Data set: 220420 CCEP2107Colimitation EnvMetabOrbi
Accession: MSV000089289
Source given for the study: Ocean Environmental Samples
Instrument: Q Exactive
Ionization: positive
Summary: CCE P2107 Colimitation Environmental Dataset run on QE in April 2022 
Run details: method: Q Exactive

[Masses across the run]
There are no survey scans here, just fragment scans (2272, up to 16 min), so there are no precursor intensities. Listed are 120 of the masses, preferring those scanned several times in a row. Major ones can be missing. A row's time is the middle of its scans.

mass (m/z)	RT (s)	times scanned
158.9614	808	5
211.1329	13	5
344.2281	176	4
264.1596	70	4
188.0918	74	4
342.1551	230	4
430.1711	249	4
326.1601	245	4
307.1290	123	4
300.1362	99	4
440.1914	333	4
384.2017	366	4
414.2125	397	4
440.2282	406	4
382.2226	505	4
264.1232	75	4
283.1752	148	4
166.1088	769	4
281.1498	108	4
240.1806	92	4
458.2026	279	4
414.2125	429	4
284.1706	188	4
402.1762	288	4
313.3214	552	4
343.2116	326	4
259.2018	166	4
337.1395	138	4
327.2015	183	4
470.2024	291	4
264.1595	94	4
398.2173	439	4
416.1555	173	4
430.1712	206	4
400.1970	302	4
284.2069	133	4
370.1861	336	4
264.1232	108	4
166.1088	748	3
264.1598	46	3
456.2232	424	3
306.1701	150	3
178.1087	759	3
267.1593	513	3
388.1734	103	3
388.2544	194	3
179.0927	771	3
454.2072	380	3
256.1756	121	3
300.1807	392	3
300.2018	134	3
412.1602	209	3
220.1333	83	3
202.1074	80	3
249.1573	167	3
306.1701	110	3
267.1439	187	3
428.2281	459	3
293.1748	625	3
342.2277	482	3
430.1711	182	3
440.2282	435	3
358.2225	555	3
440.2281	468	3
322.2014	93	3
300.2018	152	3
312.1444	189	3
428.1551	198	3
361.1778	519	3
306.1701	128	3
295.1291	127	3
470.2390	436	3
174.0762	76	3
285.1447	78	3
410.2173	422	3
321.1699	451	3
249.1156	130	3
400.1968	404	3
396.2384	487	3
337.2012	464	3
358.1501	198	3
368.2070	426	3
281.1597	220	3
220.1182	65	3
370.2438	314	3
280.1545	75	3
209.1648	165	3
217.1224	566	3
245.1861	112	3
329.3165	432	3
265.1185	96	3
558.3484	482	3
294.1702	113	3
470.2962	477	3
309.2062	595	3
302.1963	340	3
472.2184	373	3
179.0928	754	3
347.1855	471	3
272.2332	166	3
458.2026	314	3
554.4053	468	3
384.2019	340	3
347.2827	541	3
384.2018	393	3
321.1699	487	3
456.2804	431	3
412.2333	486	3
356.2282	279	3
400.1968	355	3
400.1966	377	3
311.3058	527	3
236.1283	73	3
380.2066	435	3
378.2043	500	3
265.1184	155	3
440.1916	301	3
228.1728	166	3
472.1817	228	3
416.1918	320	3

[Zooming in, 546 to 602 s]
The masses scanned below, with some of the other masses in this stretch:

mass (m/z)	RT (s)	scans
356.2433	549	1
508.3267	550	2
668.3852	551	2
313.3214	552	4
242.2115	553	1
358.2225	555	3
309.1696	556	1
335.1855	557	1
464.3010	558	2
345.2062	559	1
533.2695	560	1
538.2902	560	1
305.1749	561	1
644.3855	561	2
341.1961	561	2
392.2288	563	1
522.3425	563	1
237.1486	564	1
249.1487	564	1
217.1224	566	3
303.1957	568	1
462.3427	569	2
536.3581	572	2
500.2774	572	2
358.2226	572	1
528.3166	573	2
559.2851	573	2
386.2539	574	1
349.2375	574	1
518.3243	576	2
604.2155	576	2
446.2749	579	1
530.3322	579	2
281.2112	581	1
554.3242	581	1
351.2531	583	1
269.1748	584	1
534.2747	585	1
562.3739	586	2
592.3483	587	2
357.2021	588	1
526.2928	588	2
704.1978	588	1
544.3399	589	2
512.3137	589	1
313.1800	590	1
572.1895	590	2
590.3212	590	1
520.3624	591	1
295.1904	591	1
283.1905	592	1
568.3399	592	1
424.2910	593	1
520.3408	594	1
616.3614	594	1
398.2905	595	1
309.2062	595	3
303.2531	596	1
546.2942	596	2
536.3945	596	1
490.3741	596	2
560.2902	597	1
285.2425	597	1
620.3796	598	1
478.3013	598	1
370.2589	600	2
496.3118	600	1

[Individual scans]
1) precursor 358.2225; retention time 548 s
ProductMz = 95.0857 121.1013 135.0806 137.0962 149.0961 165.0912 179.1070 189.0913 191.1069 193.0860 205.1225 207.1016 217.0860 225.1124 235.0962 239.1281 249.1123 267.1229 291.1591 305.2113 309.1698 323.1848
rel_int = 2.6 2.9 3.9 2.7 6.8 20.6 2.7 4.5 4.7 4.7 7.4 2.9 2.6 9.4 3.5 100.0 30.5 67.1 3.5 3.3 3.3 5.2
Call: Ion C18H32NO6+, likely [M+NH4]+ of C18H28O6; structure open.
Peaks:
323.1848: C18H27O5+ (H2O + NH3 lost)
239.1281: C13H19O4+
225.1124: C12H17O4+
193.0860: C11H13O3+
191.1069: C12H15O2+
189.0913: C12H13O2+
165.0912: C10H13O2+
149.0961: C10H13O+

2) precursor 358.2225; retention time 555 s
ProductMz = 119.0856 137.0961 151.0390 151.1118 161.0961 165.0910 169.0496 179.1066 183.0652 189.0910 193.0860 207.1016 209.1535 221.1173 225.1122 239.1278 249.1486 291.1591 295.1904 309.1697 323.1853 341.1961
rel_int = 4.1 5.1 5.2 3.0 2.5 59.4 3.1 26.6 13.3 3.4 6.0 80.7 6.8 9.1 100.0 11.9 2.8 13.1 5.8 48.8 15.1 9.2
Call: Ion C18H32NO6+, likely [M+NH4]+ of C18H28O6; structure open.
Peaks:
341.1961: C18H29O6+ (NH3 lost)
323.1853: C18H27O5+ (H2O + NH3 lost)
309.1697: C17H25O5+
295.1904: C17H27O4+ (CH5NO2 lost)
291.1591: C17H23O4+
239.1278: C13H19O4+
225.1122: C12H17O4+
209.1535: C13H21O2+
193.0860: C11H13O3+
183.0652: C9H11O4+
179.1066: C11H15O2+
165.0910: C10H13O2+
151.0390: C8H7O3+
137.0961: C9H13O+
119.0856: C9H11+

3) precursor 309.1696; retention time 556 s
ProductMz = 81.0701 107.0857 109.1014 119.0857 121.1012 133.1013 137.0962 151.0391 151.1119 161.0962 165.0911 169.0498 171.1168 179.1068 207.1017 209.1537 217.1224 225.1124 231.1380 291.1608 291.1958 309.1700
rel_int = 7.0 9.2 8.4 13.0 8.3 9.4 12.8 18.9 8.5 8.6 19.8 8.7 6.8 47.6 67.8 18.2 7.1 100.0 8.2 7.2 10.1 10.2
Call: Composition C17H25O5+; not identified further.
Peaks:
309.1700: precursor
231.1380: C15H19O2+ (C2H6O3 lost)
225.1124: C12H17O4+ (C5H8O lost)
217.1224: C14H17O2+ (C3H8O3 lost)
209.1537: C13H21O2+
207.1017: C12H15O3+
179.1068: C11H15O2+
171.1168: C13H15+
169.0498: C8H9O4+
165.0911: C10H13O2+
161.0962: C11H13O+
151.1119: C10H15O+
151.0391: C8H7O3+
137.0962: C9H13O+
133.1013: C10H13+
121.1012: C9H13+
119.0857: C9H11+
109.1014: C8H13+
107.0857: C8H11+
81.0701: C6H9+

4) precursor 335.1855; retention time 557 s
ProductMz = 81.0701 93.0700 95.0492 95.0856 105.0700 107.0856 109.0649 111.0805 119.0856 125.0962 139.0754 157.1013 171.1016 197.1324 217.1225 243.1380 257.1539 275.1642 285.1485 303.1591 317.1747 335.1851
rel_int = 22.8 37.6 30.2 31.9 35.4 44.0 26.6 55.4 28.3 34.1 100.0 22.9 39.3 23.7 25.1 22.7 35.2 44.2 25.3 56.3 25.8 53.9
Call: Composition C19H27O5+; not identified further.
Peaks:
335.1851: precursor
317.1747: C19H25O4+ (H2O lost)
303.1591: C18H23O4+ (CH4O lost)
285.1485: C18H21O3+
275.1642: C17H23O3+ (C2H4O2 lost)
257.1539: C17H21O2+ (C2H6O3 lost)
243.1380: C16H19O2+ (C3H8O3 lost)
217.1225: C14H17O2+
197.1324: C15H17+
171.1016: C9H15O3+
157.1013: C12H13+
139.0754: C8H11O2+
125.0962: C8H13O+
119.0856: C9H11+
111.0805: C7H11O+
109.0649: C7H9O+
107.0856: C8H11+
105.0700: C8H9+
95.0856: C7H11+
95.0492: C6H7O+
93.0700: C7H9+
81.0701: C6H9+

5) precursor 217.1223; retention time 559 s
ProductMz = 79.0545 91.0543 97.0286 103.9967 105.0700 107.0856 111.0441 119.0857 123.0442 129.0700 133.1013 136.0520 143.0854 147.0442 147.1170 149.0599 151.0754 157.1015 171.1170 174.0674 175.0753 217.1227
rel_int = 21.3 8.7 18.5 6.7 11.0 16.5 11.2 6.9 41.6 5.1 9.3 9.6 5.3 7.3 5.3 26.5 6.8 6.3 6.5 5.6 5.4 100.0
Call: Composition C14H17O2+; not identified further.
Peaks:
217.1227: precursor
175.0753: C11H11O2+ (C3H6 lost)
174.0674: C11H10O2+•
171.1170: C13H15+ (CH2O2 lost)
157.1015: C12H13+ (C2H4O2 lost)
151.0754: C9H11O2+ (C5H6 lost)
149.0599: C9H9O2+ (C5H8 lost)
147.1170: C11H15+ (C3H2O2 lost)
147.0442: C9H7O2+ (C5H10 lost)
143.0854: C11H11+ (C3H6O2 lost)
136.0520: C8H8O2+•
133.1013: C10H13+ (C4H4O2 lost)
129.0700: C10H9+ (C4H8O2 lost)
123.0442: C7H7O2+ (C7H10 lost)
119.0857: C9H11+ (C5H6O2 lost)
111.0441: C6H7O2+
107.0856: C8H11+
105.0700: C8H9+
97.0286: C5H5O2+
91.0543: C7H7+
79.0545: C6H7+

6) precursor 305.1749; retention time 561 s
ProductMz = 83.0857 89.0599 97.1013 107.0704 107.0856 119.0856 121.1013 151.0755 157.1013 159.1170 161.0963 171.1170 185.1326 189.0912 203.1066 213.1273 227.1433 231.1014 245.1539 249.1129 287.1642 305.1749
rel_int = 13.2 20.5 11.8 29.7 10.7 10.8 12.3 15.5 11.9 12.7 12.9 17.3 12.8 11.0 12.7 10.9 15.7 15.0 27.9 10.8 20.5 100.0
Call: Composition C18H25O4+; not identified further.
Peaks:
305.1749: precursor
287.1642: C18H23O3+ (H2O lost)
249.1129: C14H17O4+ (C4H8 lost)
245.1539: C16H21O2+ (C2H4O2 lost)
231.1014: C14H15O3+ (C4H10O lost)
227.1433: C16H19O+ (C2H6O3 lost)
213.1273: C15H17O+ (C3H8O3 lost)
203.1066: C13H15O2+
189.0912: C12H13O2+
185.1326: C14H17+
171.1170: C13H15+
161.0963: C11H13O+
159.1170: C12H15+
157.1013: C12H13+
151.0755: C9H11O2+
121.1013: C9H13+
119.0856: C9H11+
107.0856: C8H11+
107.0704: C4H11O3+
97.1013: C7H13+
83.0857: C6H11+

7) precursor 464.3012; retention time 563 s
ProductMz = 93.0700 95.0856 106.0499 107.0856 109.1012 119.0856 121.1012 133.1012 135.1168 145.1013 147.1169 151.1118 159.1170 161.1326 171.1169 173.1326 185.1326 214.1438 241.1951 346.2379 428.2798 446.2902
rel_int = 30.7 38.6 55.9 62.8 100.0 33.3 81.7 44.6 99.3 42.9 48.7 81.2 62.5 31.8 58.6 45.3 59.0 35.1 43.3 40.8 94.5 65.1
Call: Composition C26H42NO6+; not identified further.
Peaks:
446.2902: C26H40NO5+ (H2O lost)
428.2798: C26H38NO4+ (2 H2O lost)
346.2379: C21H32NO3+
241.1951: C18H25+
214.1438: C11H20NO3+
185.1326: C14H17+
173.1326: C13H17+
171.1169: C13H15+
161.1326: C12H17+
159.1170: C12H15+
151.1118: C10H15O+
147.1169: C11H15+
145.1013: C11H13+
135.1168: C10H15+
133.1012: C10H13+
121.1012: C9H13+
119.0856: C9H11+
109.1012: C8H13+
107.0856: C8H11+
106.0499: C3H8NO3+
95.0856: C7H11+
93.0700: C7H9+

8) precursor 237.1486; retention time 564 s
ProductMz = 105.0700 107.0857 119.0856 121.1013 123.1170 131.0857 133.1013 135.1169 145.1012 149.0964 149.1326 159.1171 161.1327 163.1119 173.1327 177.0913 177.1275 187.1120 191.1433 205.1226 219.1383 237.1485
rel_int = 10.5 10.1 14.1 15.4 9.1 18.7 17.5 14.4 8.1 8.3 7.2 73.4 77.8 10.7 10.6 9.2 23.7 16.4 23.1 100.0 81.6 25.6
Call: Ion C14H21O3+, likely [M+H]+ of C14H20O3; structure open.
Peaks:
237.1485: precursor
219.1383: C14H19O2+ (H2O lost)
205.1226: C13H17O2+ (CH4O lost)
191.1433: C13H19O+ (CH2O2 lost)
187.1120: C13H15O+
177.1275: C12H17O+ (C2H4O2 lost)
177.0913: C11H13O2+ (C3H8O lost)
173.1327: C13H17+ (CH2O2 + H2O lost)
163.1119: C11H15O+ (C3H6O2 lost)
161.1327: C12H17+ (C2H4O3 lost)
159.1171: C12H15+ (C2H6O3 lost)
149.1326: C11H17+ (C3H4O3 lost)
149.0964: C10H13O+ (C4H8O2 lost)
145.1012: C11H13+ (C3H8O3 lost)
135.1169: C10H15+
133.1013: C10H13+
131.0857: C10H11+
123.1170: C9H15+
121.1013: C9H13+
119.0856: C9H11+
107.0857: C8H11+
105.0700: C8H9+

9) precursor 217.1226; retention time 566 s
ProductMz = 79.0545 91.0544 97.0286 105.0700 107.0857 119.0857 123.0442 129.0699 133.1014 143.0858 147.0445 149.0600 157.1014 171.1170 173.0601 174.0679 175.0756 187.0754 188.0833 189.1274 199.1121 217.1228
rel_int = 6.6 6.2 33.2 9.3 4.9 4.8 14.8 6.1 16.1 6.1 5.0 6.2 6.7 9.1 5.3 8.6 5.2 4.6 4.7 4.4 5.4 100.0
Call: Composition C14H17O2+; not identified further.
Peaks:
217.1228: precursor
199.1121: C14H15O+ (H2O lost)
189.1274: C13H17O+ (CO lost)
188.0833: C12H12O2+•
187.0754: C12H11O2+ (C2H6 lost)
175.0756: C11H11O2+ (C3H6 lost)
174.0679: C11H10O2+•
173.0601: C11H9O2+ (C3H8 lost)
171.1170: C13H15+ (CH2O2 lost)
157.1014: C12H13+ (C2H4O2 lost)
149.0600: C9H9O2+ (C5H8 lost)
147.0445: C9H7O2+ (C5H10 lost)
143.0858: C11H11+ (C3H6O2 lost)
133.1014: C10H13+ (C4H4O2 lost)
129.0699: C10H9+ (C4H8O2 lost)
123.0442: C7H7O2+ (C7H10 lost)
119.0857: C9H11+ (C5H6O2 lost)
107.0857: C8H11+
105.0700: C8H9+
97.0286: C5H5O2+
91.0544: C7H7+
79.0545: C6H7+

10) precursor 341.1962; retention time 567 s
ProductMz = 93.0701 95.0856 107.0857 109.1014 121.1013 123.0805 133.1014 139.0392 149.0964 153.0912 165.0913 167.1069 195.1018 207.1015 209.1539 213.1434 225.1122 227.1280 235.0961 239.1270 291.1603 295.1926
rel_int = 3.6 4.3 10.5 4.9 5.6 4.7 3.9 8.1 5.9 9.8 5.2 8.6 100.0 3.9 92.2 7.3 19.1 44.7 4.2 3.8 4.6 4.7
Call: Composition C18H29O6+; not identified further.
Peaks:
291.1603: C17H23O4+
227.1280: C12H19O4+
225.1122: C12H17O4+
209.1539: C13H21O2+
195.1018: C11H15O3+
167.1069: C10H15O2+
165.0913: C10H13O2+
153.0912: C9H13O2+
149.0964: C10H13O+
139.0392: C7H7O3+
123.0805: C8H11O+
121.1013: C9H13+
109.1014: C8H13+
107.0857: C8H11+
95.0856: C7H11+

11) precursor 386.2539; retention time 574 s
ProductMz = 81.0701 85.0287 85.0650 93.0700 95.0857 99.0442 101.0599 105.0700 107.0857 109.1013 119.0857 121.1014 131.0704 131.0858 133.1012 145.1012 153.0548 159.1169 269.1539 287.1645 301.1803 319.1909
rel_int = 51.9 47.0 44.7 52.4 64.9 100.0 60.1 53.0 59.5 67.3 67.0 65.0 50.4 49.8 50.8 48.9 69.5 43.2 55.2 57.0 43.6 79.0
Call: Ion C20H36NO6+, likely [M+NH4]+ of C20H32O6; structure open.
Candidates for C20H32O6 [M+NH4]+, with the chance of each:
Platenolide A, CCC1CC(C)C(=O)C=CC=CCC(C)OC(=O)CC(O)C(OC)C1O (19%)
other (81%)
Peaks:
319.1909: C19H27O4+
301.1803: C19H25O3+
287.1645: C18H23O3+
269.1539: C18H21O2+
159.1169: C12H15+
153.0548: C8H9O3+
145.1012: C11H13+
133.1012: C10H13+
131.0858: C10H11+
131.0704: C6H11O3+
121.1014: C9H13+
119.0857: C9H11+
109.1013: C8H13+
107.0857: C8H11+
105.0700: C8H9+
101.0599: C5H9O2+
99.0442: C5H7O2+
95.0857: C7H11+
93.0700: C7H9+
85.0650: C5H9O+
85.0287: C4H5O2+
81.0701: C6H9+

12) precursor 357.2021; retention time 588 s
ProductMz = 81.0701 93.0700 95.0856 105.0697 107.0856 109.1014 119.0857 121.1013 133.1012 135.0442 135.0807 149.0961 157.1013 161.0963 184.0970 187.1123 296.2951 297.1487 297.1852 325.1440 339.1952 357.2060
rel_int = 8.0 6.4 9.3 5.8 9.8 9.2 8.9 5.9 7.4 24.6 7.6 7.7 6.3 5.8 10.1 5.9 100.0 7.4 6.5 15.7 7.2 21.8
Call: Low-mass fragments fit 157.1013 C12H13+, 149.0961 C10H13O+, 135.0807 C9H11O+, 133.1012 C10H13+, 121.1013 C9H13+, 119.0857 C9H11+, 109.1014 C8H13+, 107.0856 C8H11+, 105.0697 C8H9+, 95.0856 C7H11+, 93.0700 C7H9+, 81.0701 C6H9+. No formula scored well. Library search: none.

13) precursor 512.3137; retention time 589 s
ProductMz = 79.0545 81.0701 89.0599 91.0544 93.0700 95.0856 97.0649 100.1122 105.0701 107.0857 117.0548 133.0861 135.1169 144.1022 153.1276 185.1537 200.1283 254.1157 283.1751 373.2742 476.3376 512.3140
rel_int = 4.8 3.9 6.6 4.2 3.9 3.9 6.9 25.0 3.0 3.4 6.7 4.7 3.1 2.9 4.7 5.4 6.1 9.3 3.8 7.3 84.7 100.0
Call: Mass differences fit HCl to 476.3376. Low-mass fragments fit 153.1276 C10H17O+, 133.0861 C6H13O3+, 117.0548 C5H9O3+, 100.1122 C6H14N+, 97.0649 C6H9O+, 89.0599 C4H9O2+, 79.0545 C6H7+. No formula scored well. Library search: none.

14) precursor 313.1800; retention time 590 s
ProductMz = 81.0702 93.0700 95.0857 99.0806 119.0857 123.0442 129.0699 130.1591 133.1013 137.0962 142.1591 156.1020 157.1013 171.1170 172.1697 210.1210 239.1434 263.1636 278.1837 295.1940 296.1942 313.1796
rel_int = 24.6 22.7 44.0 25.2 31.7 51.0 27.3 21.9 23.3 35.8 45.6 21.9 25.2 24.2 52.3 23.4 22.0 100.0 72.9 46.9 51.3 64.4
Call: Tentative composition C20H25O3+.
Peaks:
313.1796: precursor
263.1636: C16H23O3+ (C4H2 lost)
239.1434: C17H19O+ (C3H6O2 lost)
171.1170: C13H15+
157.1013: C12H13+
137.0962: C9H13O+
133.1013: C10H13+
129.0699: C10H9+
123.0442: C7H7O2+
119.0857: C9H11+
99.0806: C6H11O+
95.0857: C7H11+
93.0700: C7H9+
81.0702: C6H9+

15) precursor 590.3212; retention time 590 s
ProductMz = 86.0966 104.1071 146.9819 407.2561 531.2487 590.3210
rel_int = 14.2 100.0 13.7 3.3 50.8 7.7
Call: Tentatively the lipid LPC 22:6 (C30H50NO7P, [M+Na]+).
Peaks:
590.3210: precursor
531.2487: C27H41NaO7P+ (C3H9N lost)
146.9819: C2H5NaO4P+
104.1071: C5H14NO+
86.0966: C5H12N+

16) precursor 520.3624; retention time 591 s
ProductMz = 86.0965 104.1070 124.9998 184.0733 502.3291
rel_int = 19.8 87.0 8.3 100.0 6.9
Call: Low-mass fragments fit 104.1070 C5H14NO+, 86.0965 C5H12N+. Often a marker: 104.1070 (choline); isomers are possible. Formula candidates: C30H50NO6+, score 0.22. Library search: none.

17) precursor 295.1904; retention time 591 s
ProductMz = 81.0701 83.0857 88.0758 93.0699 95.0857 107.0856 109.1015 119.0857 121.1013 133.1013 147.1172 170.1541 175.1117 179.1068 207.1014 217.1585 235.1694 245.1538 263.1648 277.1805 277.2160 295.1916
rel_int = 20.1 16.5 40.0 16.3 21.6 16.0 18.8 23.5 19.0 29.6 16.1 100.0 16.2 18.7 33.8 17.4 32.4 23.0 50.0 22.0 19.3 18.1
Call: Ion C17H27O4+, likely [M+H]+ of C17H26O4; structure open.
Peaks:
295.1916: precursor
277.1805: C17H25O3+ (H2O lost)
263.1648: C16H23O3+ (CH4O lost)
245.1538: C16H21O2+
235.1694: C15H23O2+ (C2H4O2 lost)
217.1585: C15H21O+ (C2H6O3 lost)
207.1014: C12H15O3+ (C5H12O lost)
179.1068: C11H15O2+
175.1117: C12H15O+
147.1172: C11H15+
133.1013: C10H13+
121.1013: C9H13+
119.0857: C9H11+
109.1015: C8H13+
107.0856: C8H11+
95.0857: C7H11+
93.0699: C7H9+
83.0857: C6H11+
81.0701: C6H9+

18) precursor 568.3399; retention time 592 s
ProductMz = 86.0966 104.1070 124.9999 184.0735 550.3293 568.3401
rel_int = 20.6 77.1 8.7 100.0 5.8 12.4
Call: Comes out with scan 15, and together they fit one molecule, C30H50NO7P, as [M+Na]+ there and [M+H]+ here. Fragments are those of a lysophosphatidylcholine. Mass fits LPC 22:6, C30H50NO7P, as [M+H]+.
Peaks:
568.3401: precursor
550.3293: C30H49NO6P+ (H2O lost)
184.0735: C5H15NO4P+
124.9999: C2H6O4P+
104.1070: C5H14NO+
86.0966: C5H12N+

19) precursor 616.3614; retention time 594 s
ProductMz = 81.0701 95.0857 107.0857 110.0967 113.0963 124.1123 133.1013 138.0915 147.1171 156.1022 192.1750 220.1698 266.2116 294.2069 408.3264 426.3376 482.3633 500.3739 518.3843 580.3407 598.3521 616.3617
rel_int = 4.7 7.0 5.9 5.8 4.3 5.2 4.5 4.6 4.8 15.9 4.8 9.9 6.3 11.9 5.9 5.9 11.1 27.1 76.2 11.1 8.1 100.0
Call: Mass differences fit H2O to 598.3521, 2 H2O to 580.3407, H3PO4 to 518.3843. Low-mass fragments fit 156.1022 C8H14NO2+, 147.1171 C11H15+, 138.0915 C8H12NO+, 133.1013 C10H13+, 124.1123 C8H14N+, 113.0963 C7H13O+, 110.0967 C7H12N+, 107.0857 C8H11+, 95.0857 C7H11+, 81.0701 C6H9+. Formula candidates: C33H55KNO7+, score 0.24. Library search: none.

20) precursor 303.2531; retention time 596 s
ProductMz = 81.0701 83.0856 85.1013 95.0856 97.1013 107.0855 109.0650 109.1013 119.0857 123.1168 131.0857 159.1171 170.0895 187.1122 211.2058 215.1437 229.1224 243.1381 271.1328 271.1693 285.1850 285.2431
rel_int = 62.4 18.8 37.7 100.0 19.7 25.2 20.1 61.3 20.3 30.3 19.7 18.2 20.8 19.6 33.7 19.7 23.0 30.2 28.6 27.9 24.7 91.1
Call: Tentatively the lipid MG 14:0 (C17H34O4, [M+H]+).
Peaks:
285.2431: C17H33O3+ (H2O lost)
211.2058: C14H27O+ (C3H8O3 lost)
159.1171: C12H15+
131.0857: C10H11+
123.1168: C9H15+
119.0857: C9H11+
109.1013: C8H13+
109.0650: C7H9O+
107.0855: C8H11+
97.1013: C7H13+
95.0856: C7H11+
85.1013: C6H13+
83.0856: C6H11+
81.0701: C6H9+

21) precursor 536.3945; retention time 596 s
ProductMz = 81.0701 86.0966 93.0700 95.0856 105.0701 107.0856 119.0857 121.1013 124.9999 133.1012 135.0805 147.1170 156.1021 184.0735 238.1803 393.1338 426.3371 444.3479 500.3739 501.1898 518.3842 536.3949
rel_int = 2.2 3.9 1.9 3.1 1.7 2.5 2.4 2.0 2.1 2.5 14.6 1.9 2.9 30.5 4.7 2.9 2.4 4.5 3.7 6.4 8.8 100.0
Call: Mass differences fit H2O to 518.3842, 2 H2O to 500.3739. Low-mass fragments fit 156.1021 C8H14NO2+, 147.1170 C11H15+, 135.0805 C9H11O+, 133.1012 C10H13+, 121.1013 C9H13+, 119.0857 C9H11+, 107.0856 C8H11+, 105.0701 C8H9+, 95.0856 C7H11+, 93.0700 C7H9+, 86.0966 C5H12N+, 81.0701 C6H9+. No formula scored well. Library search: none.

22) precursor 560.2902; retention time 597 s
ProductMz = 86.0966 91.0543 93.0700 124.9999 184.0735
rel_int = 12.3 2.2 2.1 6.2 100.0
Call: Low-mass fragments fit 86.0966 C5H12N+. No formula scored well. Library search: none.

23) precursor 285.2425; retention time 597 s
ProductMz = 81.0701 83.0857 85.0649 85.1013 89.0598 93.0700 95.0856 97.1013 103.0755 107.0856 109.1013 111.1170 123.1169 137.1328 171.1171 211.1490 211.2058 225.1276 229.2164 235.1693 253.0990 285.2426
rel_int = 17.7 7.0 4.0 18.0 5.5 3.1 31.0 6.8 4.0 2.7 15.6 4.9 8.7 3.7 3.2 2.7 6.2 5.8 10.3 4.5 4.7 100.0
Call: Comes out with scan 20, and together they fit one molecule, C17H34O4, as [M+H]+ there and [M+H-H2O]+ here. Tentatively the lipid MG 14:0 (C17H34O4, [M+H-H2O]+).
Peaks:
285.2426: precursor
229.2164: C14H29O2+ (C3H4O lost)
211.2058: C14H27O+ (C3H6O2 lost)
137.1328: C10H17+
123.1169: C9H15+
111.1170: C8H15+
109.1013: C8H13+
107.0856: C8H11+
103.0755: C5H11O2+
97.1013: C7H13+
95.0856: C7H11+
93.0700: C7H9+
85.1013: C6H13+
85.0649: C5H9O+
83.0857: C6H11+
81.0701: C6H9+

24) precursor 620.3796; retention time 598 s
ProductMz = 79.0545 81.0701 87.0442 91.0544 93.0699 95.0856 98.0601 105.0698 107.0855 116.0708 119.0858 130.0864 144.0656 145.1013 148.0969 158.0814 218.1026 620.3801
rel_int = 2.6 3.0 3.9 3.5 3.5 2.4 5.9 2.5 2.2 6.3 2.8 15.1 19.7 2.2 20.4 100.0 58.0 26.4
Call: Formula candidates: C34H54NO9+, score 0.81. If C34H54NO9+: peaks explained: 218.1026 C9H16NO5+, 158.0814 C7H12NO3+. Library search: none.

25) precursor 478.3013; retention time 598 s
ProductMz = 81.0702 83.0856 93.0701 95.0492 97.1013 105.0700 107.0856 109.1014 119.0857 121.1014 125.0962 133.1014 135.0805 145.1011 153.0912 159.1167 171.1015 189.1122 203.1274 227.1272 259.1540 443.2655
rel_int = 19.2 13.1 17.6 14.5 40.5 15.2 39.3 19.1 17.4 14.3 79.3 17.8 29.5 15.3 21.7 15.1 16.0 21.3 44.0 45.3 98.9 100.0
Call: Tentative composition C23H44NO9+.
Peaks:
443.2655: C23H39O8+ (H2O + NH3 lost)
259.1540: C13H23O5+
227.1272: C12H19O4+
203.1274: C10H19O4+
189.1122: C9H17O4+
171.1015: C9H15O3+
159.1167: C12H15+
153.0912: C9H13O2+
145.1011: C11H13+
135.0805: C9H11O+
133.1014: C10H13+
125.0962: C8H13O+
121.1014: C9H13+
119.0857: C9H11+
109.1014: C8H13+
107.0856: C8H11+
105.0700: C8H9+
97.1013: C7H13+
95.0492: C6H7O+
93.0701: C7H9+
83.0856: C6H11+
81.0702: C6H9+

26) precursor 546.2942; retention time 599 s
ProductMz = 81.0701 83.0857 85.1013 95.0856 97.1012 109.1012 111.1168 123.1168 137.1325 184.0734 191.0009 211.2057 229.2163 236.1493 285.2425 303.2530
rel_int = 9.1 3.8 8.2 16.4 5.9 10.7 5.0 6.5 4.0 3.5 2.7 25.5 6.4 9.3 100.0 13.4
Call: Tentatively the lipid SQMG 14:0 (C23H44O11S, [M+NH4]+).
Peaks:
303.2530: C17H35O4+
285.2425: C17H33O3+
236.1493: C10H22NO5+
229.2163: C14H29O2+
211.2057: C14H27O+
137.1325: C10H17+
123.1168: C9H15+
111.1168: C8H15+
109.1012: C8H13+
97.1012: C7H13+
95.0856: C7H11+
85.1013: C6H13+
81.0701: C6H9+

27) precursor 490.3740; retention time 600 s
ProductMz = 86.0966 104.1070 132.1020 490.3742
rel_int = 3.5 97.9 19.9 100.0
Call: [M+H]+ of C26H51NO7; probably LDGCC 16:0, CCCCCCCCCCCCCCCC(=O)OCC(O)COC(OCC[N+](C)(C)C)C(=O)[O-] or a near isomer.
Peaks:
490.3742: precursor
132.1020: C6H14NO2+
104.1070: C5H14NO+

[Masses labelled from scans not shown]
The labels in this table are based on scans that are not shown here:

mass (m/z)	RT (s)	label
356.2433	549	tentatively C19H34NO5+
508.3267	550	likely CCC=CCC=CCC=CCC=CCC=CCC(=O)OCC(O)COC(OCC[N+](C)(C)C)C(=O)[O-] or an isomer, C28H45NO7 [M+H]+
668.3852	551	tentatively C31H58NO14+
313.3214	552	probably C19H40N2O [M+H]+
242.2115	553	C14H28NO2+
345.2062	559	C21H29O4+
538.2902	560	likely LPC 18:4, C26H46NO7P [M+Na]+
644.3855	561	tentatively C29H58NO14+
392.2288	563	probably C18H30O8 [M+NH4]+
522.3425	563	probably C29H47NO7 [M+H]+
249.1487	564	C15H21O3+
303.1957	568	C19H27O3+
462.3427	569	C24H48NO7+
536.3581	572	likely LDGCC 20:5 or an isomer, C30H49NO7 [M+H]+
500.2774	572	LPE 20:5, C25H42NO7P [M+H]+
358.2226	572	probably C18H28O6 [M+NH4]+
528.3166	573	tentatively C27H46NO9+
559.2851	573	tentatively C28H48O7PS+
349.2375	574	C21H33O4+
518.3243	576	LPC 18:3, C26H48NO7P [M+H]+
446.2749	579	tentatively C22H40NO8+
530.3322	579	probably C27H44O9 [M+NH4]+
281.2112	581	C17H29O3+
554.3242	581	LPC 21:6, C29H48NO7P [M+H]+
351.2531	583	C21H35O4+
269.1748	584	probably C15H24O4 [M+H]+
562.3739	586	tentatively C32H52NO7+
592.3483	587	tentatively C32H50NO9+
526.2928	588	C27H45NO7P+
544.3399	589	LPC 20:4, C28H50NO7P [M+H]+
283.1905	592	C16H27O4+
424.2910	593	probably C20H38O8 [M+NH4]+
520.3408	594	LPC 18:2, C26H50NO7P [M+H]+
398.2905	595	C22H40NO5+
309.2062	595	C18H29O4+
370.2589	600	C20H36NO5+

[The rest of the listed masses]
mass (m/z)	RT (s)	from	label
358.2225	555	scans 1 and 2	probably C18H28O6 [M+NH4]+
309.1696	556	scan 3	C17H25O5+
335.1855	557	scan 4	C19H27O5+
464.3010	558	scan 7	C26H42NO6+
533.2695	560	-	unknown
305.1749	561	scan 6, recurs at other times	C18H25O4+ (perhaps background, or a peak's tail)
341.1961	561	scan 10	C18H29O6+
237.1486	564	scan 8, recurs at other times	probably C14H20O3 [M+H]+ (perhaps background, or a peak's tail)
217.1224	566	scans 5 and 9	C14H17O2+
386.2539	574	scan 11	probably C20H32O6 [M+NH4]+
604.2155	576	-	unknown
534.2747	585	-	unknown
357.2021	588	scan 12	unknown
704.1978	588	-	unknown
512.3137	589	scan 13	unknown
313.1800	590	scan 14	tentatively C20H25O3+
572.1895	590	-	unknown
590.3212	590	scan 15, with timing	probably [M+Na]+ of the molecule that gives 568.3399 (LPC 22:6)
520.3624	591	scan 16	unknown
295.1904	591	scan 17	probably C17H26O4 [M+H]+
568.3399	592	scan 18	LPC 22:6, C30H50NO7P [M+H]+
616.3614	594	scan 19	unknown
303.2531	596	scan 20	tentatively MG 14:0, C17H34O4 [M+H]+
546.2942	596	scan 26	tentatively SQMG 14:0, C23H44O11S [M+NH4]+
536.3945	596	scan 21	unknown
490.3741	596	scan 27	likely LDGCC 16:0 or an isomer, C26H51NO7 [M+H]+
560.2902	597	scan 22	unknown
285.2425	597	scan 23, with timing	probably [M+H-H2O]+ of the molecule that gives 303.2531 (tentatively MG 14:0)
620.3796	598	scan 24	unknown
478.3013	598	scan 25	tentatively C23H44NO9+
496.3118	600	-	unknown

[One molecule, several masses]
- At 592 s, 2 masses probably come from one molecule, LPC 22:6 (C30H50NO7P): 568.3399 [M+H]+ and 590.3212 [M+Na]+.
- At 596 s, 2 masses probably come from one molecule, tentatively MG 14:0 (C17H34O4): 303.2531 [M+H]+ and 285.2425 [M+H-H2O]+.